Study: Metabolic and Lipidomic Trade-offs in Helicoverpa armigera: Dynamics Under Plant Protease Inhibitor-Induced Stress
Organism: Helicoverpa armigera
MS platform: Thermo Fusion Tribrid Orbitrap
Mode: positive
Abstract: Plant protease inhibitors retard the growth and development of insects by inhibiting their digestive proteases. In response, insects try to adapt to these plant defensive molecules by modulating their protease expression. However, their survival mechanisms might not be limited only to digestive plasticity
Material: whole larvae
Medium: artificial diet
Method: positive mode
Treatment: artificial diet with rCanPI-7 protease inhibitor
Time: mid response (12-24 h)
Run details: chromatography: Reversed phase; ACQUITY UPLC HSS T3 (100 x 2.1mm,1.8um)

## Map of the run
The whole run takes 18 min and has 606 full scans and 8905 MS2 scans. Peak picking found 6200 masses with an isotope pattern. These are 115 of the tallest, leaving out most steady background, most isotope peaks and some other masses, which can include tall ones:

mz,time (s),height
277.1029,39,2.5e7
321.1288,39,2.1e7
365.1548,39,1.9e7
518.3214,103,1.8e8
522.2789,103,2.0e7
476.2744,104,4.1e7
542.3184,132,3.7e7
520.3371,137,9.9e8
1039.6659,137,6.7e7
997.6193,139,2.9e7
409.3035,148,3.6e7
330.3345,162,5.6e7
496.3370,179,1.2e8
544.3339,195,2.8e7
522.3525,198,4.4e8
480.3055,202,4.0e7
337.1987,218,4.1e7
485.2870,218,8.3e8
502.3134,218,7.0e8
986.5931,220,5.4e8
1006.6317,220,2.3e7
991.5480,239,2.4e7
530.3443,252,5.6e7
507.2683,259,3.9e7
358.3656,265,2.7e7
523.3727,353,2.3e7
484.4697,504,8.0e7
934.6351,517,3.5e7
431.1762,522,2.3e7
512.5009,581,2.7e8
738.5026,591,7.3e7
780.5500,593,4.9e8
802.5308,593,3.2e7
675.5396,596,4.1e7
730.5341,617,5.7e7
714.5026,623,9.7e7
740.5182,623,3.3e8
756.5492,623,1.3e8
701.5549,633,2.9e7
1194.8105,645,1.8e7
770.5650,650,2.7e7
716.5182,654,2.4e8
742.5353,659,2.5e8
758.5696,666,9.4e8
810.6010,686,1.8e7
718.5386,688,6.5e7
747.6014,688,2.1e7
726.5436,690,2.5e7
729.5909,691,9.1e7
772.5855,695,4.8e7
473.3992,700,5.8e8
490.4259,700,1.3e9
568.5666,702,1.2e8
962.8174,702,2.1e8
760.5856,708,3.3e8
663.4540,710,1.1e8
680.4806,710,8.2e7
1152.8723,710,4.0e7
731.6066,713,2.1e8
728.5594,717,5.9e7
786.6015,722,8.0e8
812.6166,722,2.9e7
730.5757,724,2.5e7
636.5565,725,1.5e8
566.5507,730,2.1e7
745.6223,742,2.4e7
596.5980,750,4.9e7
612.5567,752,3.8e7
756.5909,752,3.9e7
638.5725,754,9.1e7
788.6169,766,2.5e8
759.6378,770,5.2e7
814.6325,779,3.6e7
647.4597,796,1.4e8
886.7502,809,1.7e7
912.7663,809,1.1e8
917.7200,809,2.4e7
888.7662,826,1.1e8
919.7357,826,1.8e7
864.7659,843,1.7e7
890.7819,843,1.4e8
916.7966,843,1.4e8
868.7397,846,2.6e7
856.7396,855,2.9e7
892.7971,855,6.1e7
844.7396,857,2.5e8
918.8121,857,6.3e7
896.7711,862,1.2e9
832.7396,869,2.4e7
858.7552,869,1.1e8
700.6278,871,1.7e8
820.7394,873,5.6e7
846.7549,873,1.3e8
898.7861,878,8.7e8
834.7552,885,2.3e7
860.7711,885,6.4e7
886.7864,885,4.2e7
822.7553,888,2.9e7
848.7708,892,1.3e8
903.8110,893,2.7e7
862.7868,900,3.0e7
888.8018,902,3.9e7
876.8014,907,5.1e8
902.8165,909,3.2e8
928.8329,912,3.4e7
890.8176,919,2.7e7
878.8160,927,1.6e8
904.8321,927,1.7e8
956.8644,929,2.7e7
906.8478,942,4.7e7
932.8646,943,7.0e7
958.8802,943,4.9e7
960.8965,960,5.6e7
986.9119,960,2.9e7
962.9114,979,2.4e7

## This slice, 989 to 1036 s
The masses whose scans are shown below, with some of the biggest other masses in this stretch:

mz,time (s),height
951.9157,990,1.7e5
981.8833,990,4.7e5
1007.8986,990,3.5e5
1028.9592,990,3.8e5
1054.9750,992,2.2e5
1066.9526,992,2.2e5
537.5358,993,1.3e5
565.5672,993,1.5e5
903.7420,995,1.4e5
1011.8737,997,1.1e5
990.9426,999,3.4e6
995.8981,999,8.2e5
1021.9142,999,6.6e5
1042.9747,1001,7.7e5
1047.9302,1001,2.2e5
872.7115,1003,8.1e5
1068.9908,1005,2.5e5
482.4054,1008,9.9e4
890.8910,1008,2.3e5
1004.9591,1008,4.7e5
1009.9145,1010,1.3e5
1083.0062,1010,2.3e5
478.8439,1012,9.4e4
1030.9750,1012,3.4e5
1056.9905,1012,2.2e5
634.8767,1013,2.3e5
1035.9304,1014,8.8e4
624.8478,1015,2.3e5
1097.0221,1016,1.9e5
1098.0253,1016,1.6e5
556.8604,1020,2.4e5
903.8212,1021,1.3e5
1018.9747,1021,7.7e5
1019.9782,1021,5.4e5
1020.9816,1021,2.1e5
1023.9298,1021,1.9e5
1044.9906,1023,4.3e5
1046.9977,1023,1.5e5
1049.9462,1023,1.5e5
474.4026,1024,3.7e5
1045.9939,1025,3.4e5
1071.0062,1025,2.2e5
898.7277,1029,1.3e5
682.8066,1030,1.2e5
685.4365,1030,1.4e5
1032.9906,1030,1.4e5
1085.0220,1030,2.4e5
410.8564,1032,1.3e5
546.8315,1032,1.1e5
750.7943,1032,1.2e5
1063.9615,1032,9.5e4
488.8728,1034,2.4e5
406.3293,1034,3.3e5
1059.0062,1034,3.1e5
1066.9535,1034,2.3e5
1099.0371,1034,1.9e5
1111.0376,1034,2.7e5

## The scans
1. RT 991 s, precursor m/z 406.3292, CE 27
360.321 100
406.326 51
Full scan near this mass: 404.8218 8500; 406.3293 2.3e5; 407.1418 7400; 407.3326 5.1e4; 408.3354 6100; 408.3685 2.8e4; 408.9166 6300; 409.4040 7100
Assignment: Tentative composition C23H45NNaO3+. This scan alone may not settle the call.
Possible structures for C23H45NO3 [M+Na]+ (probability):
- Serinolamide A, CCCCCCCCCCCCCC=CCCC(=O)N(C)C(CO)COC: 14%
- not listed: 86%
Peaks:
- m/z 360.321 C22H43NNaO+ (loss of CH2O2)
- m/z 406.326 C23H45NNaO3+ (precursor)

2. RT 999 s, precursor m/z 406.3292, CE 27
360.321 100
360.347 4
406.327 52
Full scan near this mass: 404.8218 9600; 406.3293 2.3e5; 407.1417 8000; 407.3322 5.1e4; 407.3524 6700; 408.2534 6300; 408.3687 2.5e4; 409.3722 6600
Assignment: Tentative composition C23H45NNaO3+. This scan alone may not settle the call.
Possible structures for C23H45NO3 [M+Na]+ (probability):
- Serinolamide A, CCCCCCCCCCCCCC=CCCC(=O)N(C)C(CO)COC: 12%
- not listed: 88%
Peaks:
- m/z 360.321 C22H43NNaO+ (loss of CH2O2)
- m/z 406.327 C23H45NNaO3+ (precursor)

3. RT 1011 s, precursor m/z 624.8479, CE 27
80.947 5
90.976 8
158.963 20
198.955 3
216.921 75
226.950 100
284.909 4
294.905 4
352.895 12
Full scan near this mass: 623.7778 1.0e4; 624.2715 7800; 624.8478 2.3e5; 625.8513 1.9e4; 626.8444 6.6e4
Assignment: Reads as inorganic or metal-containing ion.

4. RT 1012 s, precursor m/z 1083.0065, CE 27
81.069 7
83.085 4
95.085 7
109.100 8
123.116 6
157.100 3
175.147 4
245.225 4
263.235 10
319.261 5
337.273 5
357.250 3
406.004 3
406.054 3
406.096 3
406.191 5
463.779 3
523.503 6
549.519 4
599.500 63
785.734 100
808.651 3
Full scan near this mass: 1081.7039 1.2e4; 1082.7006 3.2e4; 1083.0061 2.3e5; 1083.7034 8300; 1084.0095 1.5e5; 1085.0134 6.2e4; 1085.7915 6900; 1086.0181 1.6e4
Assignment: Tentative composition C70H132NO6+.
Peaks:
- m/z 81.069 C6H9+
- m/z 95.085 C7H11+
- m/z 109.100 C8H13+
- m/z 123.116 C9H15+
- m/z 263.235 C18H31O+
- m/z 319.261 C21H35O2+
- m/z 337.273 C21H37O3+
- m/z 599.500 C39H67O4+
- m/z 785.734 C52H97O4+

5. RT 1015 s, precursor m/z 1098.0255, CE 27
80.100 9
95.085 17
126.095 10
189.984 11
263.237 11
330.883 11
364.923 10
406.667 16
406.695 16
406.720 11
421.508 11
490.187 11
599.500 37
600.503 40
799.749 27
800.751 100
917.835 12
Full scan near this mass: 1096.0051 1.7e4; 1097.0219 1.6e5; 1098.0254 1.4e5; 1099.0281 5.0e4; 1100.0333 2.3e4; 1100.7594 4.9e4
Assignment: Composition C71H134NO6+; not identified further. Class: Glycerolipids. What was isolated is the M+1 isotope of that ion.

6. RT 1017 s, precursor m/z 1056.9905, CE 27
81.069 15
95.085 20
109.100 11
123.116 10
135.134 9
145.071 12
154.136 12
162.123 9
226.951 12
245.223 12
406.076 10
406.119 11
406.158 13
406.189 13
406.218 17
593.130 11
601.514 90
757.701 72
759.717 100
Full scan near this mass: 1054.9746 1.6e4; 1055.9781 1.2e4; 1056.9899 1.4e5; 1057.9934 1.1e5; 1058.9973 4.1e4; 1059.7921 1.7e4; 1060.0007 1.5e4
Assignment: Tentative composition C68H130NO6+.
Peaks:
- m/z 81.069 C6H9+
- m/z 95.085 C7H11+
- m/z 109.100 C8H13+
- m/z 123.116 C9H15+
- m/z 245.223 C18H29+
- m/z 601.514 C39H69O4+
- m/z 757.701 C50H93O4+
- m/z 759.717 C50H95O4+

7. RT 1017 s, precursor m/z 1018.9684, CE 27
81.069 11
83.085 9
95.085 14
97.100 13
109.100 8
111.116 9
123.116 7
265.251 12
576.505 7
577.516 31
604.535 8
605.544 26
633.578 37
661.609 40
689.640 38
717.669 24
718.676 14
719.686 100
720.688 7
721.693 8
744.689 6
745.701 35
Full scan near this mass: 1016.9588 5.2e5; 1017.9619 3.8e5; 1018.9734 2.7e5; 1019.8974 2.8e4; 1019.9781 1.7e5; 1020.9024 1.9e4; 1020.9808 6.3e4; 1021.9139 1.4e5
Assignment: Tentative composition C65H126NO6+.

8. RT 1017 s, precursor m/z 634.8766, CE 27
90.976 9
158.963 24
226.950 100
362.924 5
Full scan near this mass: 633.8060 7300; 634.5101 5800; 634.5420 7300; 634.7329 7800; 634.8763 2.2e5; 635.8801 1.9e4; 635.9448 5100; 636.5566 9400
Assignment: Reads as salt cluster ion.

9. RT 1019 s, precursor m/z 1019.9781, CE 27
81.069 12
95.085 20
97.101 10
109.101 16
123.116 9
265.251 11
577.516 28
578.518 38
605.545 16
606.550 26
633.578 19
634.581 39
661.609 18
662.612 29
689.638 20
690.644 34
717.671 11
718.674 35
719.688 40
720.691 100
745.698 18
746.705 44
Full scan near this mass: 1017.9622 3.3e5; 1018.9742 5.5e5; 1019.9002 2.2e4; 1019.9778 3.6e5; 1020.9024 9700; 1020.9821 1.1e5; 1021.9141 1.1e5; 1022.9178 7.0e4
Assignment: Tentative composition C65H128NO6+.

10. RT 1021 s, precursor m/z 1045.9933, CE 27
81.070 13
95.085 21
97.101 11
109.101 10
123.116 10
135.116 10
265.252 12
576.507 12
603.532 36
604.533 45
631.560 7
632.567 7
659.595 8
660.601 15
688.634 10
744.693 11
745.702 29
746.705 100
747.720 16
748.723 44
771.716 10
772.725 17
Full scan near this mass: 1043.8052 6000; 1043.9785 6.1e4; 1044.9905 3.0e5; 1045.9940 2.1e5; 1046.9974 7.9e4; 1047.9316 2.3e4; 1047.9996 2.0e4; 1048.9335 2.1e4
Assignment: Tentative composition C67H130NO6+.

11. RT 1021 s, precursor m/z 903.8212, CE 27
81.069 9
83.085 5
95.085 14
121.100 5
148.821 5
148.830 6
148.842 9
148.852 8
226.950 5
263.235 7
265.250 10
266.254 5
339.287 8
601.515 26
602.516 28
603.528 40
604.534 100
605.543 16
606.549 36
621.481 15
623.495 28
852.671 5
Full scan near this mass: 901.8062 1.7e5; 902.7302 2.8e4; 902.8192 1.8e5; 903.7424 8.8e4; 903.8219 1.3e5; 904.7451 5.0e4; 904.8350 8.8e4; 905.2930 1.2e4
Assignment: Tentative composition C57H108NO6+. What was isolated is the M+1 isotope of that ion.

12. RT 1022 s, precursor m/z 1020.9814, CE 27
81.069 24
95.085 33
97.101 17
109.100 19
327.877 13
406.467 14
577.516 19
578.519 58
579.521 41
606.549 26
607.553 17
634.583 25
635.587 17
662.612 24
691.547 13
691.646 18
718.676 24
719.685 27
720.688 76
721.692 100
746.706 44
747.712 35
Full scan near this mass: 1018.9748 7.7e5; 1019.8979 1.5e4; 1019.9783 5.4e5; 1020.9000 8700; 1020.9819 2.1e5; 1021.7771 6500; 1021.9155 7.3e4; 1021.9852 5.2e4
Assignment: Tentative composition C65H128NO6+. What was isolated is the M+2 isotope of that ion.

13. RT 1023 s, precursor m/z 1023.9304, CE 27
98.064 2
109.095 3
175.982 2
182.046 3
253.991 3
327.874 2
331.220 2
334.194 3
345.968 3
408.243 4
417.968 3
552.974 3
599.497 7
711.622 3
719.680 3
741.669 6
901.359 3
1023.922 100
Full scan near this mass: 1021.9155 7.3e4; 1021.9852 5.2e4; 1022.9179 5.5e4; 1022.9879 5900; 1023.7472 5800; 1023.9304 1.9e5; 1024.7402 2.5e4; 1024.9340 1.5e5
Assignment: Tentative composition C67H123O6+. This scan alone may not settle the call.

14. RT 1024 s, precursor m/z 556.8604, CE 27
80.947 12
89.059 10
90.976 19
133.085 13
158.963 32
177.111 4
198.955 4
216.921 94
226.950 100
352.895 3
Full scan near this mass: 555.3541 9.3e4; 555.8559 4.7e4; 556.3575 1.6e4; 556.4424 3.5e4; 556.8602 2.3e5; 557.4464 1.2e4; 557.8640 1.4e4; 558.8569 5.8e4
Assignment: Reads as inorganic or metal-containing ion.

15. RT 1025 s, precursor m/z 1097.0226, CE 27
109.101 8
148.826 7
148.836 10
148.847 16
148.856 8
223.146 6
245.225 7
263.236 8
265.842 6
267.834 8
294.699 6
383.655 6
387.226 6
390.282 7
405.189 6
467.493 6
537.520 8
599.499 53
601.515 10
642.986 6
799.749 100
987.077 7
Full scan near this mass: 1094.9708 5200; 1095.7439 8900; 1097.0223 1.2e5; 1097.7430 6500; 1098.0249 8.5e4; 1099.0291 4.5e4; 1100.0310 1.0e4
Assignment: Tentative composition C71H134NO6+.
Peaks:
- m/z 109.101 C8H13+
- m/z 223.146 C17H19+
- m/z 245.225 C18H29+
- m/z 263.236 C18H31O+
- m/z 390.282 C20H40NO6+
- m/z 799.749 C53H99O4+

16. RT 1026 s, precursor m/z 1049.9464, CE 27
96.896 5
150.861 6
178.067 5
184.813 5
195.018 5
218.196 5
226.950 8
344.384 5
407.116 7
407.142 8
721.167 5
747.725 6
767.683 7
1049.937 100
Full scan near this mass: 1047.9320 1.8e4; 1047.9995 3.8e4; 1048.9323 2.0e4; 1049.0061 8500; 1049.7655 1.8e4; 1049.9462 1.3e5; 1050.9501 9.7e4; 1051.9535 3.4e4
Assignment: Composition C67H126NaO6+; not identified further. This ion alone may not settle the call.

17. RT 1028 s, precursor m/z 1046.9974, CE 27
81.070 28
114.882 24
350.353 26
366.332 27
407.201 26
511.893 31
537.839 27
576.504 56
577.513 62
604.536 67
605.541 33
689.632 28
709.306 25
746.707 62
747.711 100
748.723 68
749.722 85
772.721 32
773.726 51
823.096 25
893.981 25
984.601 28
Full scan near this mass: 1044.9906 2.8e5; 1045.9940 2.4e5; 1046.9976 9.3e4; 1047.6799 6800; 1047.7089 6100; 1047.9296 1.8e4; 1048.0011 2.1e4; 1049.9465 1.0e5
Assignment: Tentative composition C67H130NO6+. Class: Glycerolipids. What was isolated is the M+2 isotope of that ion.

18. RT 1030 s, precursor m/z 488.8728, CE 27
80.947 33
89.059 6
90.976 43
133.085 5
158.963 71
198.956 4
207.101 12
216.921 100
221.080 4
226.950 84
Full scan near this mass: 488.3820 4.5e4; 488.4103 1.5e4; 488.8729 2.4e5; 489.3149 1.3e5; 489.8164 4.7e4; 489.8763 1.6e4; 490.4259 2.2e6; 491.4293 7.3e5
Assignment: Reads as inorganic or metal-containing ion.

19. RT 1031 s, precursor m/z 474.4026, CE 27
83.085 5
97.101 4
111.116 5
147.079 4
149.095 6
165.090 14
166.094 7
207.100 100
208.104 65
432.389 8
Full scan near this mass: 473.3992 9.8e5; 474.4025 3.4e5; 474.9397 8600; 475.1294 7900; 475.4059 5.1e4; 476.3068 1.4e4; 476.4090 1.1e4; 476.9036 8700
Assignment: [M+H]+ of C31H52O3; a weak lead is alpha-TOCHOPHERYL ACETATE, CC(=O)Oc1c(C)c(C)c2c(c1C)CCC(C)(CCCC(C)CCCC(C)CCCC(C)C)O2 or something close to it. Class: Prenol lipids. What was isolated is the M+1 isotope of that ion.

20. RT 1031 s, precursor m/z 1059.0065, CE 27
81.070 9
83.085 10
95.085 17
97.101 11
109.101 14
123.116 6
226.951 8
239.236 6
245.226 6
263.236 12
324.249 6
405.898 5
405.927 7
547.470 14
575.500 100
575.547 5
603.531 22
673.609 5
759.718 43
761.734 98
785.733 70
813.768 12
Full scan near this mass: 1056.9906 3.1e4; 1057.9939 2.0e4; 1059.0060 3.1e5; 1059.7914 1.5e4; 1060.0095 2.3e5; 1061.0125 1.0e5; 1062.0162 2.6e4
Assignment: Composition C68H132NO6+; not identified further. Class: Glycerolipids.
Peaks:
- m/z 81.070 C6H9+
- m/z 83.085 C6H11+
- m/z 95.085 C7H11+
- m/z 97.101 C7H13+
- m/z 109.101 C8H13+
- m/z 123.116 C9H15+
- m/z 239.236 C16H31O+
- m/z 245.226 C18H29+
- m/z 263.236 C18H31O+
- m/z 603.531 C39H71O4+
- m/z 673.609 C44H81O4+
- m/z 759.718 C50H95O4+
- m/z 761.734 C50H97O4+
- m/z 785.733 C52H97O4+
- m/z 813.768 C54H101O4+

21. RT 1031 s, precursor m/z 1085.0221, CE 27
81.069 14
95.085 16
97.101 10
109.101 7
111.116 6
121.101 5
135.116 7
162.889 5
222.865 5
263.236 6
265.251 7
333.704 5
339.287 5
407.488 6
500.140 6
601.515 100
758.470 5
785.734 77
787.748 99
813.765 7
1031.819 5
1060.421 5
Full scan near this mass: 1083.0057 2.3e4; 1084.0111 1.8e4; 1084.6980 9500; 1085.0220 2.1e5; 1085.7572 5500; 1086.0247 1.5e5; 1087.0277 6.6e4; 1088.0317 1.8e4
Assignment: Tentative composition C70H134NO6+.
Peaks:
- m/z 81.069 C6H9+
- m/z 95.085 C7H11+
- m/z 97.101 C7H13+
- m/z 109.101 C8H13+
- m/z 111.116 C8H15+
- m/z 121.101 C9H13+
- m/z 135.116 C10H15+
- m/z 263.236 C18H31O+
- m/z 265.251 C18H33O+
- m/z 339.287 C21H39O3+
- m/z 601.515 C39H69O4+
- m/z 785.734 C52H97O4+
- m/z 787.748 C52H99O4+
- m/z 813.765 C54H101O4+

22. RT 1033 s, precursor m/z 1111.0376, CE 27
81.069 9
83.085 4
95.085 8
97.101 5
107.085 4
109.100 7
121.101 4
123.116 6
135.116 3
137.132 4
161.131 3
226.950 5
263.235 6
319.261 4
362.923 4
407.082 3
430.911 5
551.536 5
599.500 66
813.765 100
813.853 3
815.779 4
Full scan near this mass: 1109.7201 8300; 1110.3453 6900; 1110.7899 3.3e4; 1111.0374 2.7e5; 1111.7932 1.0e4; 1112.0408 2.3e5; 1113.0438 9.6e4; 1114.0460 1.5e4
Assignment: Tentative composition C72H136NO6+.
Peaks:
- m/z 81.069 C6H9+
- m/z 95.085 C7H11+
- m/z 97.101 C7H13+
- m/z 109.100 C8H13+
- m/z 123.116 C9H15+
- m/z 137.132 C10H17+
- m/z 263.235 C18H31O+
- m/z 319.261 C21H35O2+
- m/z 813.765 C54H101O4+
- m/z 815.779 C54H103O4+

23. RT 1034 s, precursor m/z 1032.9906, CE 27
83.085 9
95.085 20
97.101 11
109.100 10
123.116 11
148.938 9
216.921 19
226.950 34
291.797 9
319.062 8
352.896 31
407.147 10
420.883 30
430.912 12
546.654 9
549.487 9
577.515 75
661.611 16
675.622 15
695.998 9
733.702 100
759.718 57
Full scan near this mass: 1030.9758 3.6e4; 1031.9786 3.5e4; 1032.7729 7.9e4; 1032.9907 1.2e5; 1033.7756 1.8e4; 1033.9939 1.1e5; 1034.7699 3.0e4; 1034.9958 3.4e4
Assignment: Tentative composition C66H130NO6+.
Peaks:
- m/z 83.085 C6H11+
- m/z 95.085 C7H11+
- m/z 97.101 C7H13+
- m/z 109.100 C8H13+
- m/z 123.116 C9H15+
- m/z 577.515 C37H69O4+
- m/z 661.611 C43H81O4+
- m/z 675.622 C44H83O4+
- m/z 733.702 C48H93O4+
- m/z 759.718 C50H95O4+

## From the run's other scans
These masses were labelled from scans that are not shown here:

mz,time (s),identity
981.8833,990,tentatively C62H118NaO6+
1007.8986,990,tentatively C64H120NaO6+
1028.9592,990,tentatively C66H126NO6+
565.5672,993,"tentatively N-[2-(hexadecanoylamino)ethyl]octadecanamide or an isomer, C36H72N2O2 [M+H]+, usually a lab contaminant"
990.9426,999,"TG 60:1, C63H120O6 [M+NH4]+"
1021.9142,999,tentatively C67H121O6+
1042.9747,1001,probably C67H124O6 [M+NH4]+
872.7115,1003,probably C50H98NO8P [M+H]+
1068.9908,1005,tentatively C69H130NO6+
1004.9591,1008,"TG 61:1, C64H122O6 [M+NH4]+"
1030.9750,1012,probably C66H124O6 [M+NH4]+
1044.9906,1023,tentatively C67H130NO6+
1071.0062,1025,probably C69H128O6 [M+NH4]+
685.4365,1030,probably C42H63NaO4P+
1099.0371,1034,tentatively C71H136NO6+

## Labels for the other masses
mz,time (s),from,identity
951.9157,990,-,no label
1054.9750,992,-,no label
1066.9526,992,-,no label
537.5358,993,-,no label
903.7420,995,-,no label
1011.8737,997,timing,probably [M+K]+ of the molecule that gives 990.9426 (TG 60:1)
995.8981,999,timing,probably [M+Na]+ of the molecule that gives 990.9426 (TG 60:1)
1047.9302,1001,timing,probably [M+Na]+ of the molecule that gives 1042.9747 (C67H124O6)
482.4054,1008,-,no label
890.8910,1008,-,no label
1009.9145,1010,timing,probably [M+Na]+ of the molecule that gives 1004.9591 (TG 61:1)
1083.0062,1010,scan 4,tentatively C70H132NO6+
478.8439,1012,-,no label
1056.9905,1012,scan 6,tentatively C68H130NO6+
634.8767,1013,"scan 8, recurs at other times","probably a salt cluster ion (perhaps background, or a peak's tail)"
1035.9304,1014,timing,probably [M+Na]+ of the molecule that gives 1030.9750 (C66H124O6)
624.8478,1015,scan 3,probably an inorganic or metal-containing ion
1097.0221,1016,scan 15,tentatively C71H134NO6+
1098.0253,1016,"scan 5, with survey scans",probably an isotope peak of 1097.0221
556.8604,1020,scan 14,probably an inorganic or metal-containing ion
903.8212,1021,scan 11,perhaps an isotope peak of C57H108NO6+
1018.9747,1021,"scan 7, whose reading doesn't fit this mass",no label
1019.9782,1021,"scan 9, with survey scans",probably an isotope peak of 1018.9747
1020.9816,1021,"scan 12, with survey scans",probably an isotope peak of 1018.9747
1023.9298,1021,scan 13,tentatively C67H123O6+
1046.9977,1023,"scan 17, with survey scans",probably an isotope peak of 1044.9906
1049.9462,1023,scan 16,probably C67H126NaO6+
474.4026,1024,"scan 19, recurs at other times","perhaps an isotope peak of C31H53O3+ (perhaps background, or a peak's tail)"
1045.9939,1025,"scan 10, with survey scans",probably an isotope peak of 1044.9906
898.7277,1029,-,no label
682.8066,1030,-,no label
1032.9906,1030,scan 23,tentatively C66H130NO6+
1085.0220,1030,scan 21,tentatively C70H134NO6+
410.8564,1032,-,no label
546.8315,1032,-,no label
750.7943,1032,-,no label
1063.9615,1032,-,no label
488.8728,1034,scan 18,probably an inorganic or metal-containing ion
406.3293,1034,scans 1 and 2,tentatively C23H45NNaO3+
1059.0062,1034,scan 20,C68H132NO6+
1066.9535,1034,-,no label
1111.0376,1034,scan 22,tentatively C72H136NO6+

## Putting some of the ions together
- At 999 s, 3 masses probably come from one molecule, TG 60:1 (C63H120O6): 990.9426 [M+NH4]+, 995.8981 [M+Na]+ and 1011.8737 [M+K]+.
- At 1001 s, 2 masses probably come from one molecule, C67H124O6: 1042.9747 [M+NH4]+ and 1047.9302 [M+Na]+.
- At 1008 s, 2 masses probably come from one molecule, TG 61:1 (C64H122O6): 1004.9591 [M+NH4]+ and 1009.9145 [M+Na]+.
- At 1012 s, 2 masses probably come from one molecule, C66H124O6: 1030.9750 [M+NH4]+ and 1035.9304 [M+Na]+.